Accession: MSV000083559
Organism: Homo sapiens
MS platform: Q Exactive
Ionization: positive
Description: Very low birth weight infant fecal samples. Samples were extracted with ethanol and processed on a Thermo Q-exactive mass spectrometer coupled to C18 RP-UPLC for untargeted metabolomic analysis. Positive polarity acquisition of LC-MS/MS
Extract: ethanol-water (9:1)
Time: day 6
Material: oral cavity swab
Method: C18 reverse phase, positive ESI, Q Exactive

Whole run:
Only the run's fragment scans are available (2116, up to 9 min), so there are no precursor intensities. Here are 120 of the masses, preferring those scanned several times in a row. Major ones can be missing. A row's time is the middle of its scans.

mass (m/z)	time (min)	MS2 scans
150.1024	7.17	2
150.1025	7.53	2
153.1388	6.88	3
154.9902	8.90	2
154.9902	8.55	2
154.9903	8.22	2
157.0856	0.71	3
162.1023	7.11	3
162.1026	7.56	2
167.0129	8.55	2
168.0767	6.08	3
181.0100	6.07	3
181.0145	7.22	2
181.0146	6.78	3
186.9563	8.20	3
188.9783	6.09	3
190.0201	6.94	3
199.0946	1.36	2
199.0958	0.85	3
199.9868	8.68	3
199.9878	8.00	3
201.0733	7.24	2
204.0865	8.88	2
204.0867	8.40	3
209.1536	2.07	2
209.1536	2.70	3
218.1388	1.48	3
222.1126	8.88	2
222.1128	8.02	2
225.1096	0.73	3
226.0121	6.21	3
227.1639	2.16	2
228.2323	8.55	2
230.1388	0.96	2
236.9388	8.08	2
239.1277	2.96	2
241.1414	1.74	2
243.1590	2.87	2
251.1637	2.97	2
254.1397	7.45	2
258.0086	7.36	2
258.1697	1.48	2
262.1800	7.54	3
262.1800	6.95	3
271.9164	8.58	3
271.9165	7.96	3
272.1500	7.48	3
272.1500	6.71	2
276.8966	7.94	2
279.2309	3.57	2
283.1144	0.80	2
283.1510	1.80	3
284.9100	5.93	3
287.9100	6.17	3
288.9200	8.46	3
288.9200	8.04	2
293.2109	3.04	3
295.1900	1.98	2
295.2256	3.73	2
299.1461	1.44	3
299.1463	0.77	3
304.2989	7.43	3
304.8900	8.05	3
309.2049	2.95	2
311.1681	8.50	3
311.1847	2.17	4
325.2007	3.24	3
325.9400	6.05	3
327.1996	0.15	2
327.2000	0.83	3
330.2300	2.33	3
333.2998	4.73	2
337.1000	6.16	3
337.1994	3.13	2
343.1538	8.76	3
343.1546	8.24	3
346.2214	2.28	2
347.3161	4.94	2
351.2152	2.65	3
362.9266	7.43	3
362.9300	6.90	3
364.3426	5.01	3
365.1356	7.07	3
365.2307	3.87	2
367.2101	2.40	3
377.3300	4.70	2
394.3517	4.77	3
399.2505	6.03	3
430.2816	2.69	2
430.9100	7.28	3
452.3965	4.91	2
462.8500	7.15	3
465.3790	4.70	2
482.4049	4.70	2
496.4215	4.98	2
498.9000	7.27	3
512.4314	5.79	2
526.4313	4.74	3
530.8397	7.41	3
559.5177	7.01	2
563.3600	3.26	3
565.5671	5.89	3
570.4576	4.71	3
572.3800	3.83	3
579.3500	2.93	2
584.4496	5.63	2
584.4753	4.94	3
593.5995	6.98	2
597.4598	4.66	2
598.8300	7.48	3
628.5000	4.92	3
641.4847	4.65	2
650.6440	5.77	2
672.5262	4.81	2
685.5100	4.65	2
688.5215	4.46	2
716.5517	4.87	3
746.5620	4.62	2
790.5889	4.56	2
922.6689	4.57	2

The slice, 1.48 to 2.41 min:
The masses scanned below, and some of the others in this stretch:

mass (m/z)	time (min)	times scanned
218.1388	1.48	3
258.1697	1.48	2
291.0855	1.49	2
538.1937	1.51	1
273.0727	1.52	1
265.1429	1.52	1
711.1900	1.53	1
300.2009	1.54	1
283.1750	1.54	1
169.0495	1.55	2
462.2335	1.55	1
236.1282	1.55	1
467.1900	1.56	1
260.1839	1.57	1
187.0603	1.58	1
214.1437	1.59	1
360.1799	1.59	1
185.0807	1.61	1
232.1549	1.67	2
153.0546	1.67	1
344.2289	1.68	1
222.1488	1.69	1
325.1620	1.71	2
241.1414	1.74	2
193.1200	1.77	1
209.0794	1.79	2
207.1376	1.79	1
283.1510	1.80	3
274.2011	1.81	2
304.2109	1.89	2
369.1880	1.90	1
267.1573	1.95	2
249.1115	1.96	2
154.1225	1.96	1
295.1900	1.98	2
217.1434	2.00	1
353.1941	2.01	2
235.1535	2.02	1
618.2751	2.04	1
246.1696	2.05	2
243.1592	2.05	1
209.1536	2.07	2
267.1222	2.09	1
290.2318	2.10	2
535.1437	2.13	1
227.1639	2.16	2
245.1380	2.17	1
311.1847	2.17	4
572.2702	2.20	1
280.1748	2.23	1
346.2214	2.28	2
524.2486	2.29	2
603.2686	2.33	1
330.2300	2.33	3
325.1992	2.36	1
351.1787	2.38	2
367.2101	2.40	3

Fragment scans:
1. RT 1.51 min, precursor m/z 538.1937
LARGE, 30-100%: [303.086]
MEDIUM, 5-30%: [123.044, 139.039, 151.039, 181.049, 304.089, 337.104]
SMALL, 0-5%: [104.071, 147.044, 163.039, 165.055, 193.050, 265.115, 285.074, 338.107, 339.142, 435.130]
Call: Tentative formulas, best first: C25H32NO12+ 0.23.

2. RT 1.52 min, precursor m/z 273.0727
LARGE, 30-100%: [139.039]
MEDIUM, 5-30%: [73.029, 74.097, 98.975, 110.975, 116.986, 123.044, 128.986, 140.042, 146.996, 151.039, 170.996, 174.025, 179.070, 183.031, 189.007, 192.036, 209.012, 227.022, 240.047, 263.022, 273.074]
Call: Small ions: 73.029 C3H5O2+.

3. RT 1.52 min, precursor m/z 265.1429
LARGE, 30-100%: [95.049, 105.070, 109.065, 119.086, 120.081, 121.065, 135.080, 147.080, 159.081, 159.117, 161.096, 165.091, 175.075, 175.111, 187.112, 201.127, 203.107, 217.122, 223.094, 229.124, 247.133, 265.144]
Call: Precursor ion composition C15H21O4+; no structure assigned.
Fragment ions:
  95.049 = C6H7O+
  105.070 = C8H9+
  109.065 = C7H9O+
  119.086 = C9H11+
  121.065 = C8H9O+
  135.080 = C9H11O+
  147.080 = C10H11O+
  159.081 = C11H11O+
  159.117 = C12H15+
  161.096 = C11H13O+
  165.091 = C10H13O2+
  175.075 = C11H11O2+ (C4H10O2 lost)
  175.111 = C12H15O+ (C3H6O3 lost)
  187.112 = C13H15O+ (C2H6O3 lost)
  201.127 = C14H17O+ (CH2O2 + H2O lost)
  203.107 = C13H15O2+ (C2H6O2 lost)
  217.122 = C14H17O2+ (CH4O2 lost)
  247.133 = C15H19O3+ (H2O lost)
  265.144 = C15H21O4+ (precursor)

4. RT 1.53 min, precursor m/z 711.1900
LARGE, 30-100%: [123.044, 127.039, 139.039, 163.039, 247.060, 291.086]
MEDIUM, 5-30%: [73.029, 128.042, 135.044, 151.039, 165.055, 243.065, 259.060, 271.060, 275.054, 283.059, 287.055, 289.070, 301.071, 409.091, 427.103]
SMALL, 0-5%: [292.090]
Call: Likely formula C35H34O16 ([M+H]+, ion C35H35O16+). Confidence 0.98. Likely class: Flavonoids.
Ranked candidates for C35H34O16 [M+H]+:
  Oc1cc(O)c2c(c1)OC(c1ccc(O)c(O)c1)C(OC1OCC(O)C(O)C1O)C2c1c(O)cc(O)c2c1OC(c1ccc(O)c(O)c1)C(O)C2 (in silico) (16%)
  Oc1cc(O)c2c(c1)OC(c1ccc(O)c(O)c1)C(O)C2c1c(OC2OCC(O)C(O)C2O)cc(O)c2c1OC(c1ccc(O)c(O)c1)C(O)C2 (6%)
  not listed (78%)
Fragment ions:
  73.029 = C3H5O2+
  123.044 = C7H7O2+
  127.039 = C6H7O3+
  135.044 = C8H7O2+
  139.039 = C7H7O3+
  151.039 = C8H7O3+
  163.039 = C9H7O3+
  165.055 = C9H9O3+
  243.065 = C14H11O4+
  247.060 = C13H11O5+
  259.060 = C14H11O5+
  271.060 = C15H11O5+
  275.054 = C14H11O6+
  283.059 = C16H11O5+
  287.055 = C15H11O6+
  289.070 = C15H13O6+
  291.086 = C15H15O6+
  301.071 = C16H13O6+
  409.091 = C22H17O8+
  427.103 = C22H19O9+

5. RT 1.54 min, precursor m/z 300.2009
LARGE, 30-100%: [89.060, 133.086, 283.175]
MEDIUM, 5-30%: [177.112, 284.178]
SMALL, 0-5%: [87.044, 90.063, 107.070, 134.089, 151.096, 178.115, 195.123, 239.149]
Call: [M+NH4]+ of C12H26O7: Hexaethylene glycol, OCCOCCOCCOCCOCCOCCO. Confidence 0.94. Likely class: Organooxygen compounds.
Ranked candidates for C12H26O7 [M+NH4]+:
  Hexaethylene glycol, OCCOCCOCCOCCOCCOCCO (94%)
  not listed (6%)
Fragment ions:
  89.060 = C4H9O2+ (*CCOCCO)
  133.086 = C6H13O3+ (*CCOCCOCCO)
  283.175 = C12H27O7+ (NH3 lost)

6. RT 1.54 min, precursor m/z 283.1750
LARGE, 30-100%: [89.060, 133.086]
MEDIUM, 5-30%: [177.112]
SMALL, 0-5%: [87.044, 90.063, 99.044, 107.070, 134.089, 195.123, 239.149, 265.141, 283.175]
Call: Neutral formula C12H26O7 ([M+H]+); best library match Hexaethylene glycol, SMILES OCCOCCOCCOCCOCCOCCO. Belongs to Organooxygen compounds.
Fragment ions:
  87.044 = C4H7O2+
  89.060 = C4H9O2+ (*CCOCCO)
  133.086 = C6H13O3+ (*CCOCCOCCO)
  177.112 = C8H17O4+ (*CCOCCOCCOCCO)
  195.123 = C8H19O5+ (*OCCOCCOCCOCCO)
  239.149 = C10H23O6+ (C2H4O lost)
  283.175 = C12H27O7+ (precursor)

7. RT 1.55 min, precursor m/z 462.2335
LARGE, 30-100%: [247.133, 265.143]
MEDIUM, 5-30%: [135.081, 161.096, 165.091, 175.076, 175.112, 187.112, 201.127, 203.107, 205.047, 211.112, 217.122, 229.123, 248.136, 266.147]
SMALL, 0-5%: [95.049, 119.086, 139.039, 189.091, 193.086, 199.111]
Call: Likely formula C21H32O10 ([M+NH4]+, ion C21H36NO10+). Confidence 0.99. Likely class: Prenol lipids.
Ranked candidates for C21H32O10 [M+NH4]+:
  dihydrophaseic acid 4-O-glucoside, CC(C=CC1(O)C2(C)COC1(C)CC(OC1OC(CO)C(O)C(O)C1O)C2)=CC(=O)O (28%)
  CC1C2(OC3OC(CO)C(O)C(O)C3O)CC34CC(=O)OC3(CC(O)C4C)C1(C)CO2 (5%)
  not listed (67%)
Fragment ions:
  95.049 = C6H7O+
  119.086 = C9H11+
  135.081 = C9H11O+
  139.039 = C7H7O3+
  161.096 = C11H13O+
  165.091 = C10H13O2+
  175.076 = C11H11O2+
  175.112 = C12H15O+
  187.112 = C13H15O+
  189.091 = C12H13O2+
  193.086 = C11H13O3+
  199.111 = C14H15O+
  201.127 = C14H17O+
  203.107 = C13H15O2+
  211.112 = C15H15O+
  217.122 = C14H17O2+
  229.123 = C15H17O2+
  247.133 = C15H19O3+
  265.143 = C15H21O4+

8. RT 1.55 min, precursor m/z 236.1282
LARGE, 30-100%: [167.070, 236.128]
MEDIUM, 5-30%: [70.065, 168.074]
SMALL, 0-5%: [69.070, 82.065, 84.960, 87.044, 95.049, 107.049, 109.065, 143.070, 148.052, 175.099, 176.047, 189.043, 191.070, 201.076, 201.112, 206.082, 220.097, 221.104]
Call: Composition C13H18NO3+; not identified further. Confidence 0.98.
Fragment ions:
  70.065 = C4H8N+
  167.070 = C9H11O3+ (C4H7N lost)
  236.128 = C13H18NO3+ (precursor)

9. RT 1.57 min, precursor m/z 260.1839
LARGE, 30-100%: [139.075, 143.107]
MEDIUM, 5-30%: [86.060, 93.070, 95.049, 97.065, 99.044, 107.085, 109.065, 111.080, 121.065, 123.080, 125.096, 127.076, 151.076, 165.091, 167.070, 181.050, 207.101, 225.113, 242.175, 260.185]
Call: Likely formula C13H22O4 ([M+NH4]+, ion C13H26NO4+). Confidence 0.80.
Fragment ions:
  93.070 = C7H9+
  95.049 = C6H7O+
  97.065 = C6H9O+
  99.044 = C5H7O2+
  107.085 = C8H11+
  109.065 = C7H9O+
  111.080 = C7H11O+
  121.065 = C8H9O+
  125.096 = C8H13O+
  127.076 = C7H11O2+
  139.075 = C8H11O2+
  143.107 = C8H15O2+
  165.091 = C10H13O2+
  242.175 = C13H24NO3+ (H2O lost)
  260.185 = C13H26NO4+ (precursor)

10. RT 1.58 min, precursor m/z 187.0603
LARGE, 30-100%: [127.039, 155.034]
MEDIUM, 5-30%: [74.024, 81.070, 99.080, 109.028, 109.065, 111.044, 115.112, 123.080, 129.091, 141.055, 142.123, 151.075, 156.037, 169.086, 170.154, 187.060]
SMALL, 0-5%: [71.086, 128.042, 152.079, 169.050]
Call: Likely formula C8H10O5 ([M+H]+, ion C8H11O5+). Confidence 0.94.
Ranked candidates for C8H10O5 [M+H]+:
  methyl 2-(3-methoxy-5-oxo-2H-furan-2-yl)acetate, COC(=O)CC1OC(=O)C=C1OC (14%)
  methyl 4-methoxy-2-methyl-5-oxo-2H-furan-3-carboxylate, COC(=O)C1=C(OC)C(=O)OC1C (3%)
  not listed (83%)
Fragment ions:
  81.070 = C6H9+
  99.080 = C6H11O+ (C2O4 lost)
  109.028 = C6H5O2+ (C2H6O3 lost)
  109.065 = C7H9O+ (CH2O4 lost)
  111.044 = C6H7O2+ (C2H4O3 lost)
  127.039 = C6H7O3+ (C2H4O2 lost)
  141.055 = C7H9O3+ (CH2O2 lost)
  155.034 = C7H7O4+ (CH4O lost)
  187.060 = C8H11O5+ (precursor)

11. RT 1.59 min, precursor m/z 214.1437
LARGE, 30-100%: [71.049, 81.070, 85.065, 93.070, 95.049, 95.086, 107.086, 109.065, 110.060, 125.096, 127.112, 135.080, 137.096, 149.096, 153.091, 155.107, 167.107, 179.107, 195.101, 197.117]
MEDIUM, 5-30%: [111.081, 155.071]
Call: Composition C11H20NO3+; not identified further. Confidence 1.00.
Fragment ions:
  71.049 = C4H7O+
  81.070 = C6H9+
  85.065 = C5H9O+
  93.070 = C7H9+
  95.049 = C6H7O+
  95.086 = C7H11+
  107.086 = C8H11+
  109.065 = C7H9O+
  111.081 = C7H11O+
  125.096 = C8H13O+ (C3H7NO2 lost)
  127.112 = C8H15O+ (C3H5NO2 lost)
  135.080 = C9H11O+
  137.096 = C9H13O+ (C2H7NO2 lost)
  149.096 = C10H13O+
  153.091 = C9H13O2+ (C2H7NO lost)
  155.071 = C8H11O3+ (C3H9N lost)
  155.107 = C9H15O2+ (C2H5NO lost)
  167.107 = C10H15O2+ (CH5NO lost)
  179.107 = C11H15O2+ (H2O + NH3 lost)
  197.117 = C11H17O3+ (NH3 lost)

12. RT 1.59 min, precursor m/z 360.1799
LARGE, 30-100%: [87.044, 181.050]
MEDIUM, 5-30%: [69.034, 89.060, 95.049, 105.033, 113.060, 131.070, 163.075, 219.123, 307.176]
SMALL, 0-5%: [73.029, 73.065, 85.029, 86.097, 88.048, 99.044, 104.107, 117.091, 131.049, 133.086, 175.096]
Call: Composition C20H26NO5+; not identified further. Confidence 0.99.
Fragment ions:
  69.034 = C4H5O+
  73.029 = C3H5O2+
  85.029 = C4H5O2+
  87.044 = C4H7O2+
  95.049 = C6H7O+
  105.033 = C7H5O+
  113.060 = C6H9O2+
  131.070 = C6H11O3+
  163.075 = C10H11O2+
  181.050 = C9H9O4+
  219.123 = C10H19O5+

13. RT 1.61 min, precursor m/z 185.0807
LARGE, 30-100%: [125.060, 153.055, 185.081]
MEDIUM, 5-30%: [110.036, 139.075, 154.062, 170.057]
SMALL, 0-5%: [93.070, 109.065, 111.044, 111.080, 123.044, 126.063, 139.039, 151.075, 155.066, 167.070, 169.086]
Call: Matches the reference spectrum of 3,4,5-Trimethoxyphenol. Formula C9H12O4, ion [M+H]+, structure O(C)c1cc(O)cc(OC)c1OC. A positional isomer or stereoisomer could give the same spectrum. Belongs to Phenols.
Fragment ions:
  111.044 = C6H7O2+ (C3H6O2 lost)
  123.044 = C7H7O2+ (C2H6O2 lost)
  125.060 = C7H9O2+ (C2H4O2 lost)
  139.039 = C7H7O3+ (C2H6O lost)
  153.055 = C8H9O3+ (CH4O lost)
  154.062 = C8H10O3+•
  185.081 = C9H13O4+ (precursor)

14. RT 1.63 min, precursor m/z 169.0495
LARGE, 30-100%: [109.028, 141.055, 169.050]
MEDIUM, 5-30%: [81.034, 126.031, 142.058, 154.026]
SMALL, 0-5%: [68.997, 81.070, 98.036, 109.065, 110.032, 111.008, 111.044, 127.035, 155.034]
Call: Elutes with scan 10, and together they fit one molecule, C8H10O5, as [M+H]+ there and [M+H-H2O]+ here. So this ion is probably C8H9O4+.
Fragment ions:
  81.034 = C5H5O+ (C3H4O3 lost)
  109.028 = C6H5O2+ (C2H4O2 lost)
  126.031 = C6H6O3+•
  141.055 = C7H9O3+ (CO lost)
  169.050 = C8H9O4+ (precursor)

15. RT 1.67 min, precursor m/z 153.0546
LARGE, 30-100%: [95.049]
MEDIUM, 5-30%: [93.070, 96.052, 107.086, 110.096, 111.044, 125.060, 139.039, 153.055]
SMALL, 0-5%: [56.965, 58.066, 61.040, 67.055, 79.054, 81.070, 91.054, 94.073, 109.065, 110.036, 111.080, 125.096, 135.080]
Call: Composition C8H9O3+; not identified further. May be an in-source fragment. Confidence 1.00.
Fragment ions:
  95.049 = C6H7O+ (C2H2O2 lost)
  111.044 = C6H7O2+ (C2H2O lost)
  125.060 = C7H9O2+ (CO lost)
  139.039 = C7H7O3+ (CH2 lost)
  153.055 = C8H9O3+ (precursor)

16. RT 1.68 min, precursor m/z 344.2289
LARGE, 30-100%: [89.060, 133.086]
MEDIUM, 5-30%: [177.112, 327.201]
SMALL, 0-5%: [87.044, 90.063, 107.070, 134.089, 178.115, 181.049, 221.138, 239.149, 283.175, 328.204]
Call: [M+NH4]+ of C14H30O8: heptaethylene glycol, OCCOCCOCCOCCOCCOCCOCCO. Confidence 0.96. Likely class: Organooxygen compounds.
Ranked candidates for C14H30O8 [M+NH4]+:
  heptaethylene glycol, OCCOCCOCCOCCOCCOCCOCCO (96%)
  not listed (4%)
Fragment ions:
  89.060 = C4H9O2+ (*CCOCCO)
  133.086 = C6H13O3+ (*CCOCCOCCO)
  177.112 = C8H17O4+ (*CCOCCOCCOCCO)
  327.201 = C14H31O8+ (NH3 lost)

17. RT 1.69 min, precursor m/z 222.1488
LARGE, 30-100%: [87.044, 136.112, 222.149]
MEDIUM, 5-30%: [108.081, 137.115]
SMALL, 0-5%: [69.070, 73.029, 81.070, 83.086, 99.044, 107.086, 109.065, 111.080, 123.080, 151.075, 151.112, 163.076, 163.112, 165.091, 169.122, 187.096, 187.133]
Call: Composition C13H20NO2+; not identified further. Confidence 1.00.
Fragment ions:
  73.029 = C3H5O2+
  81.070 = C6H9+
  87.044 = C4H7O2+
  108.081 = C7H10N+
  136.112 = C9H14N+ (C4H6O2 lost)
  151.075 = C9H11O2+ (C4H9N lost)
  222.149 = C13H20NO2+ (precursor)

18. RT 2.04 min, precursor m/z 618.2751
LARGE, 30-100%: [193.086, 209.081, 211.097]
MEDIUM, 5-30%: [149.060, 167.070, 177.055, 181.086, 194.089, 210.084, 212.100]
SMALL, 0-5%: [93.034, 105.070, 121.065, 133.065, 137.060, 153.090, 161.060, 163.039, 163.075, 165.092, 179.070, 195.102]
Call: Likely formula C28H40O14 ([M+NH4]+, ion C28H44NO14+). Confidence 0.97. Likely class: Lignan glycosides.
Ranked candidates for C28H40O14 [M+NH4]+:
  COc1cc(C(OC2OC(CO)C(O)C(O)C2O)C(CO)Oc2c(OC)cc(CCCO)cc2OC)cc(OC)c1O (in silico) (6%)
  COc1cc(CCCO)cc(OC)c1OC(CO)C(O)c1cc(OC)c(OC2OC(CO)C(O)C(O)C2O)c(OC)c1 (in silico) (4%)
  COc1cc(C(O)C(COC2OC(CO)C(O)C(O)C2O)Oc2c(OC)cc(CCCO)cc2OC)cc(OC)c1O (in silico) (3%)
  not listed (87%)
Fragment ions:
  121.065 = C8H9O+
  133.065 = C9H9O+
  149.060 = C9H9O2+
  153.090 = C9H13O2+
  163.075 = C10H11O2+
  167.070 = C9H11O3+
  177.055 = C10H9O3+
  181.086 = C10H13O3+
  193.086 = C11H13O3+
  209.081 = C11H13O4+
  211.097 = C11H15O4+

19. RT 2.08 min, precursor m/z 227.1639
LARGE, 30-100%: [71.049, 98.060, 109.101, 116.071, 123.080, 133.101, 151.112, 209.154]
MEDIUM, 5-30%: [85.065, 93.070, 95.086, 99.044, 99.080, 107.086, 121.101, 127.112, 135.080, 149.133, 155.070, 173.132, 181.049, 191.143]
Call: Likely formula C13H22O3 ([M+H]+, ion C13H23O3+). Confidence 0.91.
Fragment ions:
  71.049 = C4H7O+
  85.065 = C5H9O+
  93.070 = C7H9+
  95.086 = C7H11+
  99.044 = C5H7O2+
  99.080 = C6H11O+
  107.086 = C8H11+
  109.101 = C8H13+
  121.101 = C9H13+
  127.112 = C8H15O+
  133.101 = C10H13+
  149.133 = C11H17+ (C2H6O3 lost)
  151.112 = C10H15O+ (C3H8O2 lost)
  155.070 = C8H11O3+ (C5H12 lost)
  173.132 = C13H17+ (3 H2O lost)
  191.143 = C13H19O+ (2 H2O lost)
  209.154 = C13H21O2+ (H2O lost)

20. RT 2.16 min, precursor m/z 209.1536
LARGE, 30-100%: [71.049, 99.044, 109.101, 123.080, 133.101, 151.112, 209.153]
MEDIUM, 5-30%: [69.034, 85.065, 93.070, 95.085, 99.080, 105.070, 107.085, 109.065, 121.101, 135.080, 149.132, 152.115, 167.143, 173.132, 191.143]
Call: Composition C13H21O2+; not identified further. Confidence 1.00.
Fragment ions:
  69.034 = C4H5O+
  71.049 = C4H7O+
  85.065 = C5H9O+
  93.070 = C7H9+
  95.085 = C7H11+
  99.044 = C5H7O2+
  99.080 = C6H11O+
  105.070 = C8H9+
  107.085 = C8H11+
  109.065 = C7H9O+
  109.101 = C8H13+
  121.101 = C9H13+ (C4H8O2 lost)
  133.101 = C10H13+ (C3H8O2 lost)
  135.080 = C9H11O+ (C4H10O lost)
  149.132 = C11H17+ (C2H4O2 lost)
  151.112 = C10H15O+ (C3H6O lost)
  167.143 = C11H19O+ (C2H2O lost)
  173.132 = C13H17+ (2 H2O lost)
  191.143 = C13H19O+ (H2O lost)
  209.153 = C13H21O2+ (precursor)

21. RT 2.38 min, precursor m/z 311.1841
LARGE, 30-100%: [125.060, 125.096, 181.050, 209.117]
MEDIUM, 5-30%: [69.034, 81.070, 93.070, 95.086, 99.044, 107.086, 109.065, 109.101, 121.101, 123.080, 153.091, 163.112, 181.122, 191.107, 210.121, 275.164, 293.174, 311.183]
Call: Best ion formula, uncertain: C17H27O5+. This scan alone may not settle the call. Confidence 0.75.
Fragment ions:
  69.034 = C4H5O+
  81.070 = C6H9+
  93.070 = C7H9+
  95.086 = C7H11+
  99.044 = C5H7O2+
  107.086 = C8H11+
  109.065 = C7H9O+
  109.101 = C8H13+
  121.101 = C9H13+
  125.060 = C7H9O2+
  125.096 = C8H13O+
  153.091 = C9H13O2+
  163.112 = C11H15O+
  181.050 = C9H9O4+
  181.122 = C11H17O2+
  191.107 = C12H15O2+
  209.117 = C12H17O3+
  275.164 = C17H23O3+ (2 H2O lost)
  293.174 = C17H25O4+ (H2O lost)
  311.183 = C17H27O5+ (precursor)

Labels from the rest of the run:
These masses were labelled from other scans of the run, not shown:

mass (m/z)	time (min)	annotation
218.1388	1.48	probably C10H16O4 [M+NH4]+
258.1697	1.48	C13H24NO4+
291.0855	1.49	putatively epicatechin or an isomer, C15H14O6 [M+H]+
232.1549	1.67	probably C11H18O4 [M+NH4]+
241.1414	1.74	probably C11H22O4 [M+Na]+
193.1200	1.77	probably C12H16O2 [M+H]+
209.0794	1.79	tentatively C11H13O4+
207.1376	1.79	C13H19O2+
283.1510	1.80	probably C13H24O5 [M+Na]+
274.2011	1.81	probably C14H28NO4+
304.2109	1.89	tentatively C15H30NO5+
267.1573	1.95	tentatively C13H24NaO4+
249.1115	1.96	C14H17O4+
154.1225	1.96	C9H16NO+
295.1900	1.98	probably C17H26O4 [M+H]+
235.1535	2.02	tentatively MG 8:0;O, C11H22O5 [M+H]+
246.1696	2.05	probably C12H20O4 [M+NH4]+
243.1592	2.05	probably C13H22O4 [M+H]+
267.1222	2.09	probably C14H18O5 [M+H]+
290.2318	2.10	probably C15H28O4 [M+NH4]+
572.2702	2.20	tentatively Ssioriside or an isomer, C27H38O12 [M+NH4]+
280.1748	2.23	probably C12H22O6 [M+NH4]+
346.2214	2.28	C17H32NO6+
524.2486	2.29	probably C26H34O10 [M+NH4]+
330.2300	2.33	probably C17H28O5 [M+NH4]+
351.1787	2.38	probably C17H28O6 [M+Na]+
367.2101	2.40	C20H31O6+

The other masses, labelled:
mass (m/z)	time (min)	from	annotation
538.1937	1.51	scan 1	unlabelled
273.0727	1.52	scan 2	unlabelled
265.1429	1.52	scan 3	C15H21O4+
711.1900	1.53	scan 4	probably C35H34O16 [M+H]+
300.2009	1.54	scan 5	Hexaethylene glycol, C12H26O7 [M+NH4]+, usually a lab contaminant
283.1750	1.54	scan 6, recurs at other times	putatively Hexaethylene glycol, C12H26O7 [M+H]+, usually a lab contaminant (perhaps background, or a peak's tail)
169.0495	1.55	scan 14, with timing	probably [M+H-H2O]+ of the molecule that gives 187.0603 (C8H10O5)
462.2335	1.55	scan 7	probably C21H32O10 [M+NH4]+
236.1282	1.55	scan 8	C13H18NO3+
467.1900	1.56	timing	probably [M+Na]+ of the molecule that gives 462.2335 (C21H32O10)
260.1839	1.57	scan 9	probably C13H22O4 [M+NH4]+
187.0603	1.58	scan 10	probably C8H10O5 [M+H]+
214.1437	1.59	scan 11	C11H20NO3+
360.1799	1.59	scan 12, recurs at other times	C20H26NO5+ (perhaps background, or a peak's tail)
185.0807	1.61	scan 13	putatively 3,4,5-Trimethoxyphenol, C9H12O4 [M+H]+
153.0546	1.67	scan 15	C8H9O3+
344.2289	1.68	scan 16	heptaethylene glycol, C14H30O8 [M+NH4]+, usually a lab contaminant
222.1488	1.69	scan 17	C13H20NO2+
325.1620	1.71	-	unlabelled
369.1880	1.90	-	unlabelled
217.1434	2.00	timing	probably [M+H-H2O]+ of the molecule that gives 235.1535 (tentatively MG 8:0;O)
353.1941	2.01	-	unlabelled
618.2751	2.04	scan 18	probably C28H40O14 [M+NH4]+
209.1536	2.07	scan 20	C13H21O2+
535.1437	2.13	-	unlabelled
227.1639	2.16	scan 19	probably C13H22O3 [M+H]+
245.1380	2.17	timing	probably [M+H-H2O]+ of the molecule that gives 280.1748 (C12H22O6)
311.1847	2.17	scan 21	tentatively C17H27O5+
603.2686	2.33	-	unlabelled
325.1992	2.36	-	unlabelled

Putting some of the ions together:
- At 1.55 min, 2 masses probably come from one molecule, C21H32O10: 462.2335 [M+NH4]+ and 467.1900 [M+Na]+.
- At 1.58 min, 2 masses probably come from one molecule, C8H10O5: 187.0603 [M+H]+ and 169.0495 [M+H-H2O]+.
- At 2.02 min, 2 masses probably come from one molecule, tentatively MG 8:0;O (C11H22O5): 235.1535 [M+H]+ and 217.1434 [M+H-H2O]+.
- At 2.23 min, 2 masses probably come from one molecule, C12H22O6: 280.1748 [M+NH4]+ and 245.1380 [M+H-H2O]+.